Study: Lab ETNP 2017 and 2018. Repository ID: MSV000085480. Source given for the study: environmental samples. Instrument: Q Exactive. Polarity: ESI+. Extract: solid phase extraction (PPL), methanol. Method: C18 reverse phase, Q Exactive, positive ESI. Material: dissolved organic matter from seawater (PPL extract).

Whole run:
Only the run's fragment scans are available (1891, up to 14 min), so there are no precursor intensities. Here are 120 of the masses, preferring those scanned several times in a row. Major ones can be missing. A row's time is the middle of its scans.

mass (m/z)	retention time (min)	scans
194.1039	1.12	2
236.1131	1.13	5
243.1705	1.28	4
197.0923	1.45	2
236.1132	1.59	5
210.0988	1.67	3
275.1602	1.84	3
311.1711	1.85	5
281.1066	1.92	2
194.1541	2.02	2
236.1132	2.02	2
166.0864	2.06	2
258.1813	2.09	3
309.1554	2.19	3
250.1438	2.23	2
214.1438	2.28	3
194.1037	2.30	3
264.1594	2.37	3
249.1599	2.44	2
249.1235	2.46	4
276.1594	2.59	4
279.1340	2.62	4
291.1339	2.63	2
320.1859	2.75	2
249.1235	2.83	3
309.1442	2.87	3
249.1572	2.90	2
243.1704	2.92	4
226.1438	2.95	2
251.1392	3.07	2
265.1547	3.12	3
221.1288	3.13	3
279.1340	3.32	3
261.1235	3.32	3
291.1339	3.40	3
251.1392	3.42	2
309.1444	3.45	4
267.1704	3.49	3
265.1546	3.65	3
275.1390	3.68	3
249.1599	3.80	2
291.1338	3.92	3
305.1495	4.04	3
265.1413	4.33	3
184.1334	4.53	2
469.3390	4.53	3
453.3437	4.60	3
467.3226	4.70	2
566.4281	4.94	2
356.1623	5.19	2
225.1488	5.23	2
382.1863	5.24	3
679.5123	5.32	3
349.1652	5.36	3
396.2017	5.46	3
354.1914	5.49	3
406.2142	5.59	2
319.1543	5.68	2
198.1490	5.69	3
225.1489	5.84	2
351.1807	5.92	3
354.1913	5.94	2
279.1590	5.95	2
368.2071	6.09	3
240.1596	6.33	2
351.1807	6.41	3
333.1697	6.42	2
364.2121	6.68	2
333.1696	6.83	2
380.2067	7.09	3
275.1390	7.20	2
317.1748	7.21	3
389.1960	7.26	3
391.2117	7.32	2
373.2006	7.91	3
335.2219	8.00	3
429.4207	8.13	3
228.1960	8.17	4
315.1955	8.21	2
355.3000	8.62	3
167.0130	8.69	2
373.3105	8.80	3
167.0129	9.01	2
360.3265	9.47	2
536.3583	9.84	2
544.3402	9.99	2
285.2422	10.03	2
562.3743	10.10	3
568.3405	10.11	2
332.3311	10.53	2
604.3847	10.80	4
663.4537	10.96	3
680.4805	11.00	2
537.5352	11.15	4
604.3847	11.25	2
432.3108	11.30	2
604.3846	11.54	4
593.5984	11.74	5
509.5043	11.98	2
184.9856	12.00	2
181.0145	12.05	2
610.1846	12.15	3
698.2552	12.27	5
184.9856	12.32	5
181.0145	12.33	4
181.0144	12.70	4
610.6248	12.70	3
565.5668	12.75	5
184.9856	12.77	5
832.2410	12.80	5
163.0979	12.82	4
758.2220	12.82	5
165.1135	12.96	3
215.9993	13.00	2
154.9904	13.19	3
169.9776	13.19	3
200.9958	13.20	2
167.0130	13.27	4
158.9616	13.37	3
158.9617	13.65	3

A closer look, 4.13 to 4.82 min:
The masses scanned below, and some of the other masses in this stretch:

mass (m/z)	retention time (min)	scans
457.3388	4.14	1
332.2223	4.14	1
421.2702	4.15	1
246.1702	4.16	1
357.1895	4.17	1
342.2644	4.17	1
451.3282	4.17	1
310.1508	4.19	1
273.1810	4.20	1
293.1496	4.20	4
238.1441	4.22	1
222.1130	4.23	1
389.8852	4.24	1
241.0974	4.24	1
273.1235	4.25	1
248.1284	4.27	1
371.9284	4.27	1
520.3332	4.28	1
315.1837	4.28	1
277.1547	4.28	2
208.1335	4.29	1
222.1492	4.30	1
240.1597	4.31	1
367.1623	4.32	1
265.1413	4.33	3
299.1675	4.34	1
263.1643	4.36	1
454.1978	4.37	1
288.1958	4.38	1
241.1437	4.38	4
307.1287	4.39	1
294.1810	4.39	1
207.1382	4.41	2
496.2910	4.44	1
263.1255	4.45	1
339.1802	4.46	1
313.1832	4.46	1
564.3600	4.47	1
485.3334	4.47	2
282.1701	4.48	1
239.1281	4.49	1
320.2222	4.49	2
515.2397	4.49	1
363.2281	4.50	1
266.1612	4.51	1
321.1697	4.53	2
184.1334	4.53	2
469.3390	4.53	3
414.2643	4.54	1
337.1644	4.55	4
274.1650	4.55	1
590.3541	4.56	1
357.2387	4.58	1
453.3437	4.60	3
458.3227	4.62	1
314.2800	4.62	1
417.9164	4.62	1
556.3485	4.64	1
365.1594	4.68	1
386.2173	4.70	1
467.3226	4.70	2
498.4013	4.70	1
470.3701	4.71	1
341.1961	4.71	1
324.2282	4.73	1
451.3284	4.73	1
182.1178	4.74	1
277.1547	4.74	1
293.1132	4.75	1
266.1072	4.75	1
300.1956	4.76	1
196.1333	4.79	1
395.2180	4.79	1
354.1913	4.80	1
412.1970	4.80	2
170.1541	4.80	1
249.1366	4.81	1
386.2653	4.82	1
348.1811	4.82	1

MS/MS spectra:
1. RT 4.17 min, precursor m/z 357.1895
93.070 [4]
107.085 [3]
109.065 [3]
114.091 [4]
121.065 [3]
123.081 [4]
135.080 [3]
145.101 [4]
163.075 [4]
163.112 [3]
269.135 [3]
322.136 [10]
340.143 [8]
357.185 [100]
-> Small ions: 163.112 C11H15O+, 145.101 C11H13+, 135.080 C9H11O+, 123.081 C8H11O+, 121.065 C8H9O+, 114.091 C6H12NO+, 109.065 C7H9O+, 107.085 C8H11+, 93.070 C7H9+.

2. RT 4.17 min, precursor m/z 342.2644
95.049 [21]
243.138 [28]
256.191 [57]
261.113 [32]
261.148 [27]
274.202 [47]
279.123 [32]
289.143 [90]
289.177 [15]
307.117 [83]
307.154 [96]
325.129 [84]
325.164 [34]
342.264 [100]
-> Ion formula probably C19H36NO4+. A better scan would help confirm this.

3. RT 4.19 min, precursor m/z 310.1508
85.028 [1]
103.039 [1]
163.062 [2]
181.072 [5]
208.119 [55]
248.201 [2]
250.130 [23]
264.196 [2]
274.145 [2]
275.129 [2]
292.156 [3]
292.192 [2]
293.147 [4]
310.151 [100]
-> Ion formula probably C13H20N5O4+.
Annotated peaks:
181.072 = C7H9N4O2+ (loss of C6H11NO2)
208.119 = C9H14N5O+ (loss of C4H6O3)
250.130 = C11H16N5O2+ (loss of C2H4O2)
310.151 = precursor

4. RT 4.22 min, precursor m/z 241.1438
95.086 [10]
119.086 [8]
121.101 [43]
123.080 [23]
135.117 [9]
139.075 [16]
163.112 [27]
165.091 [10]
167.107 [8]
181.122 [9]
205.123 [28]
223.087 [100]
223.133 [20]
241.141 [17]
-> Likely formula C13H20O4 ([M+H]+, ion C13H21O4+).
Annotated peaks:
95.086 = C7H11+ (loss of C6H10O4)
119.086 = C9H11+ (loss of C4H10O4)
123.080 = C8H11O+ (loss of C5H10O3)
135.117 = C10H15+ (loss of C3H6O4)
139.075 = C8H11O2+ (loss of C5H10O2)
163.112 = C11H15O+ (loss of C2H6O3)
165.091 = C10H13O2+ (loss of C3H8O2)
167.107 = C10H15O2+ (loss of C3H6O2)
181.122 = C11H17O2+ (loss of C2H4O2)
205.123 = C13H17O2+ (loss of 2 H2O)
223.133 = C13H19O3+ (loss of H2O)
241.141 = precursor

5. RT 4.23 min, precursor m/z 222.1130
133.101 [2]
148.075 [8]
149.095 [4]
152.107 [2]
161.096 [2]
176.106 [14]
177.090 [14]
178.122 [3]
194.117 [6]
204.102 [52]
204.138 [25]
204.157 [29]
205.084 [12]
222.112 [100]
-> Composition C12H16NO3+; not identified further.

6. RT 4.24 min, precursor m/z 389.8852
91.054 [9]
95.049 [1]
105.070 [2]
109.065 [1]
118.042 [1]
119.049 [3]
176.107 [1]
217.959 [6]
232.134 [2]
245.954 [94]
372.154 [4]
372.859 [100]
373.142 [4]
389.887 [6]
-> Mass differences fit NH3 to 372.859. Small ions: 91.054 C7H7+.

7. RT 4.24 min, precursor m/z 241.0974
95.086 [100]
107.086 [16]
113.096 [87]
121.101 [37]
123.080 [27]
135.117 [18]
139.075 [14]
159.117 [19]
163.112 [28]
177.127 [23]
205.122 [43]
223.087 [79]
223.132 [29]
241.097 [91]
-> Composition C14H13N2O2+; not identified further.

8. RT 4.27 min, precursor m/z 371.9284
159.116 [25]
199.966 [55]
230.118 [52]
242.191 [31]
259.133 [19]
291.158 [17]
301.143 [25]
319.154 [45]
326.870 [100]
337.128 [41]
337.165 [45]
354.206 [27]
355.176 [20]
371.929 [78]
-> Mass differences fit C2H7N to 326.870. Small ions: 159.116 C12H15+.

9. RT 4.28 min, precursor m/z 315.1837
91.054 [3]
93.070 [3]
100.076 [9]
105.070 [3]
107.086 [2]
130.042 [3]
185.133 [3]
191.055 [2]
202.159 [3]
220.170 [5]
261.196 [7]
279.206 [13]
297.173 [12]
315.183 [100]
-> Mass differences fit H2O to 297.173, HCl to 279.206. Small ions: 107.086 C8H11+, 105.070 C8H9+, 100.076 C5H10NO+, 93.070 C7H9+, 91.054 C7H7+. Commonly read as 91.054 (benzyl or tropylium), though other structures fit. Tentative formulas, best first: C16H28ClN2O2+ 0.17.

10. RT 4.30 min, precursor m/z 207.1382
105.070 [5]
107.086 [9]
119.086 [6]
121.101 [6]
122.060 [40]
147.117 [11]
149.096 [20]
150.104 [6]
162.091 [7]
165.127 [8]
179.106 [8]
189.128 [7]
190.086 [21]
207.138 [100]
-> Composition C13H19O2+; not identified further.
Annotated peaks:
105.070 = C8H9+ (loss of C5H10O2)
107.086 = C8H11+ (loss of C5H8O2)
119.086 = C9H11+ (loss of C4H8O2)
147.117 = C11H15+ (loss of C2H4O2)
149.096 = C10H13O+ (loss of C3H6O)
150.104 = C10H14O+•
165.127 = C11H17O+ (loss of C2H2O)
179.106 = C11H15O2+ (loss of C2H4)
189.128 = C13H17O+ (loss of H2O)
207.138 = precursor

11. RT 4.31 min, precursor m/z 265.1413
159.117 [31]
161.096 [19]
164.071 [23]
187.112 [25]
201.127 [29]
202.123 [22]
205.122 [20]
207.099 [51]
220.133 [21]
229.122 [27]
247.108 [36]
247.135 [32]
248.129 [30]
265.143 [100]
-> Ion formula probably C13H22NaO4+. This spectrum alone may not be enough to confirm it.
Annotated peaks:
159.117 = C12H15+
161.096 = C11H13O+
187.112 = C13H15O+
205.122 = C13H17O2+
207.099 = C10H16NaO3+ (loss of C3H6O)
265.143 = precursor

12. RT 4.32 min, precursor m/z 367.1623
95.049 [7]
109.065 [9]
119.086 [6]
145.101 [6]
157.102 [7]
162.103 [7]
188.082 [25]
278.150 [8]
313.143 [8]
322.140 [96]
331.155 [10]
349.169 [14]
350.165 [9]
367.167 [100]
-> Mass differences fit CH3NO to 322.140. Small ions: 162.103 C9H12N3+, 157.102 C12H13+, 145.101 C11H13+, 119.086 C9H11+, 109.065 C7H9O+, 95.049 C6H7O+.

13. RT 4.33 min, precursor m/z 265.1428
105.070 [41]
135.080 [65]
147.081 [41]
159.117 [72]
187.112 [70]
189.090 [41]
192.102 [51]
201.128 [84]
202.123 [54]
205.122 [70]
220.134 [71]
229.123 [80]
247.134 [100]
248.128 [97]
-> Likely formula C15H20O4 ([M+H]+, ion C15H21O4+).
Annotated peaks:
105.070 = C8H9+ (loss of C7H12O4)
135.080 = C9H11O+ (loss of C6H10O3)
147.081 = C10H11O+ (loss of C5H10O3)
159.117 = C12H15+ (loss of C3H6O4)
187.112 = C13H15O+ (loss of C2H6O3)
201.128 = C14H17O+ (loss of CH2O2 + H2O)
205.122 = C13H17O2+ (loss of C2H4O2)
229.123 = C15H17O2+ (loss of 2 H2O)

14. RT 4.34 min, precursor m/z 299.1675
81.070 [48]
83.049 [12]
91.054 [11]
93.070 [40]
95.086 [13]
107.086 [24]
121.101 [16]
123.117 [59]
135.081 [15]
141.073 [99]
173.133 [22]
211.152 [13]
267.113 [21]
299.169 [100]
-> Ion formula probably C16H27O3S+. A better scan would help confirm this.
Annotated peaks:
81.070 = C6H9+
83.049 = C5H7O+
91.054 = C7H7+
93.070 = C7H9+
95.086 = C7H11+
107.086 = C8H11+ (loss of C8H16O3S)
123.117 = C9H15+ (loss of C7H12O3S)
135.081 = C9H11O+ (loss of C7H16O2S)
141.073 = C8H13S+ (loss of C8H14O3)
173.133 = C13H17+
211.152 = C13H23S+ (loss of C3H4O3)
299.169 = precursor

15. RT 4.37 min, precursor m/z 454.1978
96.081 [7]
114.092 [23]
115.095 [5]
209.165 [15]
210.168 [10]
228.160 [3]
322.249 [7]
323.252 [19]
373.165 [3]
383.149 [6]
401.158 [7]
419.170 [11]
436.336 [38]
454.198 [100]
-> Small ions: 114.092 C6H12NO+, 96.081 C6H10N+.

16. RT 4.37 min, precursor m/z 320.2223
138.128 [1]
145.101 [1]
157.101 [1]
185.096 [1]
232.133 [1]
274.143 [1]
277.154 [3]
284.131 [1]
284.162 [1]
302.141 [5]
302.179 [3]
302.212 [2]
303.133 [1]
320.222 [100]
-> Likely formula C19H29NO3 ([M+H]+, ion C19H30NO3+).

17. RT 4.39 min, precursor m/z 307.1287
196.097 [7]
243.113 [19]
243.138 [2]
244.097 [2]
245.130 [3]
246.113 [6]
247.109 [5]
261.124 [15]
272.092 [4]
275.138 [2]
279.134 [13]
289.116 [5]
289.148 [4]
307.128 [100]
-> Ion formula probably C15H19N2O5+. A better scan would help confirm this.
Annotated peaks:
196.097 = C10H14NO3+ (loss of C5H5NO2)
243.113 = C14H15N2O2+ (loss of CH2O2 + H2O)
244.097 = C14H14NO3+ (loss of CH5NO2)
246.113 = C14H16NO3+ (loss of CH3NO2)
261.124 = C14H17N2O3+ (loss of CH2O2)
272.092 = C15H14NO4+ (loss of H2O + NH3)
279.134 = C14H19N2O4+ (loss of CO)
307.128 = precursor

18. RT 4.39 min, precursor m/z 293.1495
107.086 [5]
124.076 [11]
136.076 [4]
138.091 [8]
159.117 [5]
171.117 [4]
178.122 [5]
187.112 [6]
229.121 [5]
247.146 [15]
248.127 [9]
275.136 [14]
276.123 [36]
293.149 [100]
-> Likely formula C15H20N2O4 ([M+H]+, ion C15H21N2O4+).
Annotated peaks:
107.086 = C8H11+ (loss of C7H10N2O4)
124.076 = C7H10NO+ (loss of C8H11NO3)
136.076 = C8H10NO+ (loss of C7H11NO3)
138.091 = C8H12NO+ (loss of C7H9NO3)
159.117 = C12H15+ (loss of C3H6N2O4)
171.117 = C13H15+ (loss of C2H6N2O4)
178.122 = C11H16NO+ (loss of C4H5NO3)
187.112 = C13H15O+ (loss of C2H6N2O3)
248.127 = C14H18NO3+ (loss of CH3NO)
276.123 = C15H18NO4+ (loss of NH3)
293.149 = precursor
Candidates for C15H20N2O4 [M+H]+, with the chance of each:
Bripiodionen, CC(C)C1OC(=C2C(=O)C(CC(N)=O)N=C2O)C=CC1C, p=0.17
Epiderstatin, CC1CC(C)C(O)=NC1=CC(=O)CC1CC(=O)N=C(O)C1, p=0.09
something else, p=0.74

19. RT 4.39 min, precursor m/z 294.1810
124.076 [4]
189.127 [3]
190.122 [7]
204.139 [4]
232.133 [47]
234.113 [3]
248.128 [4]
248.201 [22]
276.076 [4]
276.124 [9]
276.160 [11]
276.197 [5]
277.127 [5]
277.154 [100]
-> Composition C15H24N3O3+; not identified further.
Annotated peaks:
124.076 = C7H10NO+ (loss of C8H14N2O2)
190.122 = C12H16NO+ (loss of C3H8N2O2)
204.139 = C13H18NO+ (loss of C2H6N2O2)
232.133 = C14H18NO2+ (loss of CH6N2O)
277.154 = C15H21N2O3+ (loss of NH3)

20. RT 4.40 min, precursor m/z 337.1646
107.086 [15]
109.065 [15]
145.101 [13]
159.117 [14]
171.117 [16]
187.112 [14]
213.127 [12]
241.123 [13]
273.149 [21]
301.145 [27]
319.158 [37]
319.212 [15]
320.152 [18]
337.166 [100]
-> Likely formula C18H24O6 ([M+H]+, ion C18H25O6+).
Annotated peaks:
107.086 = C8H11+
109.065 = C7H9O+
145.101 = C11H13+ (loss of C7H12O6)
159.117 = C12H15+ (loss of C6H10O6)
171.117 = C13H15+ (loss of C5H10O6)
187.112 = C13H15O+ (loss of C5H10O5)
213.127 = C15H17O+ (loss of C3H8O5)
241.123 = C16H17O2+
273.149 = C17H21O3+ (loss of CH2O2 + H2O)
337.166 = precursor

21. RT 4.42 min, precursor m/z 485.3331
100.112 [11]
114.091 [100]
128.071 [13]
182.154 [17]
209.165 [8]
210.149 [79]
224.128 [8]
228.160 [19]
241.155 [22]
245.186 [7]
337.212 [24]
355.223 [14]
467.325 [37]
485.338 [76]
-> Small ions: 128.071 C6H10NO2+, 114.091 C6H12NO+, 100.112 C6H14N+.

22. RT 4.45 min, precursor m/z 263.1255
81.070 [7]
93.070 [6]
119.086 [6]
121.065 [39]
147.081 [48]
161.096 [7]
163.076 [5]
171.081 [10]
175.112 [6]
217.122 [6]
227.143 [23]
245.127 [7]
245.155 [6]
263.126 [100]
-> Likely formula C13H20O4 ([M+Na]+, ion C13H20NaO4+). This ion alone may not settle the call.
Annotated peaks:
81.070 = C6H9+ (loss of C7H11NaO4)
93.070 = C7H9+ (loss of C6H11NaO4)
119.086 = C9H11+ (loss of C4H9NaO4)
121.065 = C8H9O+ (loss of C5H11NaO3)
147.081 = C10H11O+
161.096 = C11H13O+
163.076 = C10H11O2+
171.081 = C12H11O+
175.112 = C12H15O+
263.126 = precursor

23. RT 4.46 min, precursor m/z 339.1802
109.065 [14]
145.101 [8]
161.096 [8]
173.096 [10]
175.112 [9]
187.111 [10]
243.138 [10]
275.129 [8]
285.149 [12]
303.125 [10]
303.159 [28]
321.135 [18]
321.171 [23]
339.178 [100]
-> Likely formula C18H26O6 ([M+H]+, ion C18H27O6+).
Annotated peaks:
109.065 = C7H9O+
145.101 = C11H13+ (loss of C7H14O6)
161.096 = C11H13O+ (loss of C7H14O5)
173.096 = C12H13O+ (loss of C6H14O5)
175.112 = C12H15O+ (loss of C6H12O5)
187.111 = C13H15O+ (loss of C5H12O5)
243.138 = C16H19O2+
285.149 = C18H21O3+ (loss of 3 H2O)
303.159 = C18H23O4+ (loss of 2 H2O)
321.171 = C18H25O5+ (loss of H2O)
339.178 = precursor

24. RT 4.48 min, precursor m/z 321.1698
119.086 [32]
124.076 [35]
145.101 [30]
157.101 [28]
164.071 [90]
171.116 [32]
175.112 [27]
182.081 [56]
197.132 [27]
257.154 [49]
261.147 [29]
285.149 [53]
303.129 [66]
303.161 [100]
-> Mass differences fit 2 H2O to 285.149, C2H4O2 to 261.147, CH2O2 + H2O to 257.154, C6H10O4 to 175.112. Small ions: 157.101 C12H13+, 145.101 C11H13+, 124.076 C7H10NO+, 119.086 C9H11+.

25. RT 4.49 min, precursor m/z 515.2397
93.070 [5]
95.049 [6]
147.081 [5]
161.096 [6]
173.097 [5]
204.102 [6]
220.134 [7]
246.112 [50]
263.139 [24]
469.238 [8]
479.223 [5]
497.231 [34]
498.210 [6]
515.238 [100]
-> Likely formula C27H34N2O8 ([M+H]+, ion C27H35N2O8+).
Annotated peaks:
93.070 = C7H9+
95.049 = C6H7O+
147.081 = C10H11O+
161.096 = C11H13O+
173.097 = C12H13O+
204.102 = C12H14NO2+
246.112 = C14H16NO3+
263.139 = C14H19N2O3+
515.238 = precursor

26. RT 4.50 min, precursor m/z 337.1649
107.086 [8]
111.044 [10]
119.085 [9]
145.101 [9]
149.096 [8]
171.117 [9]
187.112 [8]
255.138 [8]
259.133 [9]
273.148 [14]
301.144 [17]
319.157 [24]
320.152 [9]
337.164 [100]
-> Likely formula C18H24O6 ([M+H]+, ion C18H25O6+).
Annotated peaks:
107.086 = C8H11+
111.044 = C6H7O2+
119.085 = C9H11+
145.101 = C11H13+ (loss of C7H12O6)
149.096 = C10H13O+ (loss of C8H12O5)
171.117 = C13H15+ (loss of C5H10O6)
187.112 = C13H15O+ (loss of C5H10O5)
255.138 = C17H19O2+
259.133 = C16H19O3+ (loss of C2H6O3)
273.148 = C17H21O3+ (loss of CH2O2 + H2O)
301.144 = C18H21O4+ (loss of 2 H2O)
337.164 = precursor

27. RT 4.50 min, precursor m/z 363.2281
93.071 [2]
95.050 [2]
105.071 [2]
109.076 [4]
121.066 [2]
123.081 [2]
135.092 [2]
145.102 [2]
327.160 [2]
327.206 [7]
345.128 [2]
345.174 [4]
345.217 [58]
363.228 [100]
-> Likely formula C20H30N2O4 ([M+H]+, ion C20H31N2O4+).
Annotated peaks:
109.076 = C6H9N2+
135.092 = C8H11N2+
327.206 = C20H27N2O2+ (loss of 2 H2O)
345.217 = C20H29N2O3+ (loss of H2O)
363.228 = precursor

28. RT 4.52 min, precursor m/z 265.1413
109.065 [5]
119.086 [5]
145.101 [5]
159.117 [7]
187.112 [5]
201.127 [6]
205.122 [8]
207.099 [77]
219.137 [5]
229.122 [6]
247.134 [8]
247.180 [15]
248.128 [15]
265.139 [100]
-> Small ions: 109.065 C7H9O+.

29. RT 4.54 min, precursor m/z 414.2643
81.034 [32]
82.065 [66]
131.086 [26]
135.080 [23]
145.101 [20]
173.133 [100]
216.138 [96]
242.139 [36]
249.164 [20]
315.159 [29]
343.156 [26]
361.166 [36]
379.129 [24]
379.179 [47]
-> Tentative formulas, best first: C25H36NO4+ 0.55. Under C25H36NO4+: fragment formulas: 315.159 C19H23O4+, 249.164 C19H21+, 242.139 C12H20NO4+, 216.138 C14H18NO+, 173.133 C13H17+, 145.101 C11H13+, 135.080 C9H11O+, 131.086 C10H11+, 82.065 C5H8N+, 81.034 C5H5O+.

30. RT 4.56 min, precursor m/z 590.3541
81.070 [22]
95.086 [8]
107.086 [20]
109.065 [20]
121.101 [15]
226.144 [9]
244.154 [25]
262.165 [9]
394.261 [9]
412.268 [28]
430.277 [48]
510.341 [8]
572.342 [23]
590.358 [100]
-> Mass differences fit H2O to 572.342. Small ions: 109.065 C7H9O+, 107.086 C8H11+, 95.086 C7H11+, 81.070 C6H9+.

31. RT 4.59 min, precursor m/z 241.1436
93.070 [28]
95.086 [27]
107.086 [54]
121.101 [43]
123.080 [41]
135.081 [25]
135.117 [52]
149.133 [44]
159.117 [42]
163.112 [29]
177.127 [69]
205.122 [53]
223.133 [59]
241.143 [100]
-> Likely formula C13H20O4 ([M+H]+, ion C13H21O4+).
Annotated peaks:
93.070 = C7H9+ (loss of C6H12O4)
95.086 = C7H11+ (loss of C6H10O4)
107.086 = C8H11+ (loss of C5H10O4)
123.080 = C8H11O+ (loss of C5H10O3)
135.081 = C9H11O+ (loss of C4H10O3)
135.117 = C10H15+ (loss of C3H6O4)
149.133 = C11H17+ (loss of C2H4O4)
159.117 = C12H15+
163.112 = C11H15O+ (loss of C2H6O3)
177.127 = C12H17O+ (loss of CH2O2 + H2O)
205.122 = C13H17O2+ (loss of 2 H2O)
223.133 = C13H19O3+ (loss of H2O)
241.143 = precursor

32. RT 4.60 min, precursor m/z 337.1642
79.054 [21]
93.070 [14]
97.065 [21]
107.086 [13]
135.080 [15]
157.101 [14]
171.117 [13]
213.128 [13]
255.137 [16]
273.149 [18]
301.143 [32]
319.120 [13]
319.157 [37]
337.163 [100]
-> Ion formula probably C18H25O6+.
Annotated peaks:
79.054 = C6H7+
93.070 = C7H9+
97.065 = C6H9O+
107.086 = C8H11+
135.080 = C9H11O+
157.101 = C12H13+ (loss of C6H12O6)
171.117 = C13H15+ (loss of C5H10O6)
213.128 = C15H17O+ (loss of C3H8O5)
255.137 = C17H19O2+
273.149 = C17H21O3+ (loss of CH2O2 + H2O)
301.143 = C18H21O4+ (loss of 2 H2O)
337.163 = precursor

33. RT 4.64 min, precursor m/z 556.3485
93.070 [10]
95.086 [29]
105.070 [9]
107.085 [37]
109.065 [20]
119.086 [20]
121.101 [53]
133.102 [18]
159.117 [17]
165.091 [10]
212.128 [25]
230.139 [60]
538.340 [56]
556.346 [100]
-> Composition C29H50NO9+; not identified further.
Annotated peaks:
93.070 = C7H9+
95.086 = C7H11+
105.070 = C8H9+
107.085 = C8H11+
109.065 = C7H9O+
119.086 = C9H11+
159.117 = C12H15+
165.091 = C10H13O2+
212.128 = C11H18NO3+
230.139 = C11H20NO4+
556.346 = precursor

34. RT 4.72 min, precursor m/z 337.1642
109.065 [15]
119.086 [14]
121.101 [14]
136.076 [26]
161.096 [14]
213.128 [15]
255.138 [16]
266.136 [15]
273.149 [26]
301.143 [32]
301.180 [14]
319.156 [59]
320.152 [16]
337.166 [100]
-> Likely formula C18H24O6 ([M+H]+, ion C18H25O6+).
Annotated peaks:
109.065 = C7H9O+
119.086 = C9H11+
161.096 = C11H13O+ (loss of C7H12O5)
213.128 = C15H17O+ (loss of C3H8O5)
255.138 = C17H19O2+
273.149 = C17H21O3+ (loss of CH2O2 + H2O)
301.143 = C18H21O4+ (loss of 2 H2O)
337.166 = precursor

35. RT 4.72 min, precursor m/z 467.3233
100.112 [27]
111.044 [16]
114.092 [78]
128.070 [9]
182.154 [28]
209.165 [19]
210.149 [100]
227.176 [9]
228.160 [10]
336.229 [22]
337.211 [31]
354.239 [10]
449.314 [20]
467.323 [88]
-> Likely formula C24H42N4O5 ([M+H]+, ion C24H43N4O5+).
Annotated peaks:
100.112 = C6H14N+
111.044 = C6H7O2+
114.092 = C6H12NO+
128.070 = C6H10NO2+
182.154 = C11H20NO+
209.165 = C12H21N2O+
210.149 = C12H20NO2+
227.176 = C12H23N2O2+
228.160 = C12H22NO3+
336.229 = C18H30N3O3+ (loss of C6H13NO2)
354.239 = C18H32N3O4+ (loss of C6H11NO)
467.323 = precursor

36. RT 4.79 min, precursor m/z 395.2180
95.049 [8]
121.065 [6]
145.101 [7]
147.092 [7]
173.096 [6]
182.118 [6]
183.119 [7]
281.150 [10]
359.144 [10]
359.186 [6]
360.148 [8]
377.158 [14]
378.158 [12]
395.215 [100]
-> Composition C20H31N2O6+; not identified further. This ion alone may not settle the call.
Annotated peaks:
95.049 = C6H7O+
121.065 = C8H9O+
145.101 = C11H13+
147.092 = C9H11N2+
173.096 = C12H13O+
182.118 = C10H16NO2+
281.150 = C14H21N2O4+ (loss of C6H10O2)
395.215 = precursor

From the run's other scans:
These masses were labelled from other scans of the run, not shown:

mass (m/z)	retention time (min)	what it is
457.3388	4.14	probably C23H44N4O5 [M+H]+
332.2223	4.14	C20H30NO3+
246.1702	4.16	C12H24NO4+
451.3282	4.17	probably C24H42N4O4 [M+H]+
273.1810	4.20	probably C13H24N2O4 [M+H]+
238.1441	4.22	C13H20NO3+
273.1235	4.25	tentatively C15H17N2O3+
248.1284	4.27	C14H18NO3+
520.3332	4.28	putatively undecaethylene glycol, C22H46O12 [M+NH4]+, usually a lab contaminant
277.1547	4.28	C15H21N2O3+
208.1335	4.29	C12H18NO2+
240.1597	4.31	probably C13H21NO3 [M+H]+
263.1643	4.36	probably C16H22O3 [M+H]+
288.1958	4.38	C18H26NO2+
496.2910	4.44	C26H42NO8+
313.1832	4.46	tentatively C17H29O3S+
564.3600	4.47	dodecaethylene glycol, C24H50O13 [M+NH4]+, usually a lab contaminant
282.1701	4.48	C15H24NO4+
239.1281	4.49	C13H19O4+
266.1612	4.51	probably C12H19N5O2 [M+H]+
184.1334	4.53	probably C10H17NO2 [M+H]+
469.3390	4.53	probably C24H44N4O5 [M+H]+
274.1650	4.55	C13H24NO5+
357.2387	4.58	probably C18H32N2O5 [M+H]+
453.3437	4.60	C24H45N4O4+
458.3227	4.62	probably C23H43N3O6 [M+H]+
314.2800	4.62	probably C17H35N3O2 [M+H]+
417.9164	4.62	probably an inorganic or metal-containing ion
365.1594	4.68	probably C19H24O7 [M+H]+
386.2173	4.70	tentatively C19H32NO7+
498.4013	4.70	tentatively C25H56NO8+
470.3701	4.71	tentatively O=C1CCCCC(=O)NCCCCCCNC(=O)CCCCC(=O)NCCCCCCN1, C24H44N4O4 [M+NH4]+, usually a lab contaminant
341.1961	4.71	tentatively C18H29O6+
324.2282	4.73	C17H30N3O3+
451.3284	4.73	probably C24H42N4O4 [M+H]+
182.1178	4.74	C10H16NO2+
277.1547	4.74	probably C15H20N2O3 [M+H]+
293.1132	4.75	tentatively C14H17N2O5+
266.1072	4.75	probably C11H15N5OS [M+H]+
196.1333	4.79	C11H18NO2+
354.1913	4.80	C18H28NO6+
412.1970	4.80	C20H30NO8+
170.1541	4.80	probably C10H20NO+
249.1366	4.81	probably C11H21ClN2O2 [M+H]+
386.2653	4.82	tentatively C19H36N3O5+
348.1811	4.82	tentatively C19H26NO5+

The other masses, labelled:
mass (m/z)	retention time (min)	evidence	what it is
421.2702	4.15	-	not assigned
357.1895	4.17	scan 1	not assigned
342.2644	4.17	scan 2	tentatively C19H36NO4+
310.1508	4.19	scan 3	tentatively C13H20N5O4+
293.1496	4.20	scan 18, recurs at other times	probably C15H20N2O4 [M+H]+ (perhaps background, or a peak's tail)
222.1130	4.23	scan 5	probably C12H16NO3+
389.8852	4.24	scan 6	not assigned
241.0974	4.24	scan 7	probably C14H13N2O2+
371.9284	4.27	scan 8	not assigned
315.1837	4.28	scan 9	not assigned
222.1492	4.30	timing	probably [M+H-H2O]+ of the molecule that gives 240.1597 (C13H21NO3)
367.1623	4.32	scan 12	not assigned
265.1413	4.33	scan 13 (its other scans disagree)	probably C15H20O4 [M+H]+
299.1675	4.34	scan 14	tentatively C16H27O3S+
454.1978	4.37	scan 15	not assigned
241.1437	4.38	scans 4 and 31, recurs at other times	probably C13H20O4 [M+H]+ (perhaps background, or a peak's tail)
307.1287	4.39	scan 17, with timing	tentatively C15H19N2O5+, though it may just be [M+2Na-H]+ of the molecule that gives 263.1643 (C16H22O3)
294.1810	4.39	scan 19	C15H24N3O3+
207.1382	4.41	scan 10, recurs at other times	C13H19O2+ (perhaps background, or a peak's tail)
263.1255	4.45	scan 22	probably C13H20O4 [M+Na]+
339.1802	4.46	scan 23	probably C18H26O6 [M+H]+
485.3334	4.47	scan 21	not assigned
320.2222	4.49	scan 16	probably C19H29NO3 [M+H]+
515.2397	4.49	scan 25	probably C27H34N2O8 [M+H]+
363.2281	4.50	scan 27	probably C20H30N2O4 [M+H]+
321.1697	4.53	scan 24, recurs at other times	not assigned (perhaps background, or a peak's tail)
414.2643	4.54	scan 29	not assigned
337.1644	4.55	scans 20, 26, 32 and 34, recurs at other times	probably C18H24O6 [M+H]+ (perhaps background, or a peak's tail)
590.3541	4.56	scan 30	not assigned
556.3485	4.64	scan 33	C29H50NO9+
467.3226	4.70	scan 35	probably C24H42N4O5 [M+H]+
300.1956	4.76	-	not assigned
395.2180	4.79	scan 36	probably C20H31N2O6+

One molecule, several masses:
- At 4.31 min, 2 masses probably come from one molecule, C13H21NO3: 240.1597 [M+H]+ and 222.1492 [M+H-H2O]+.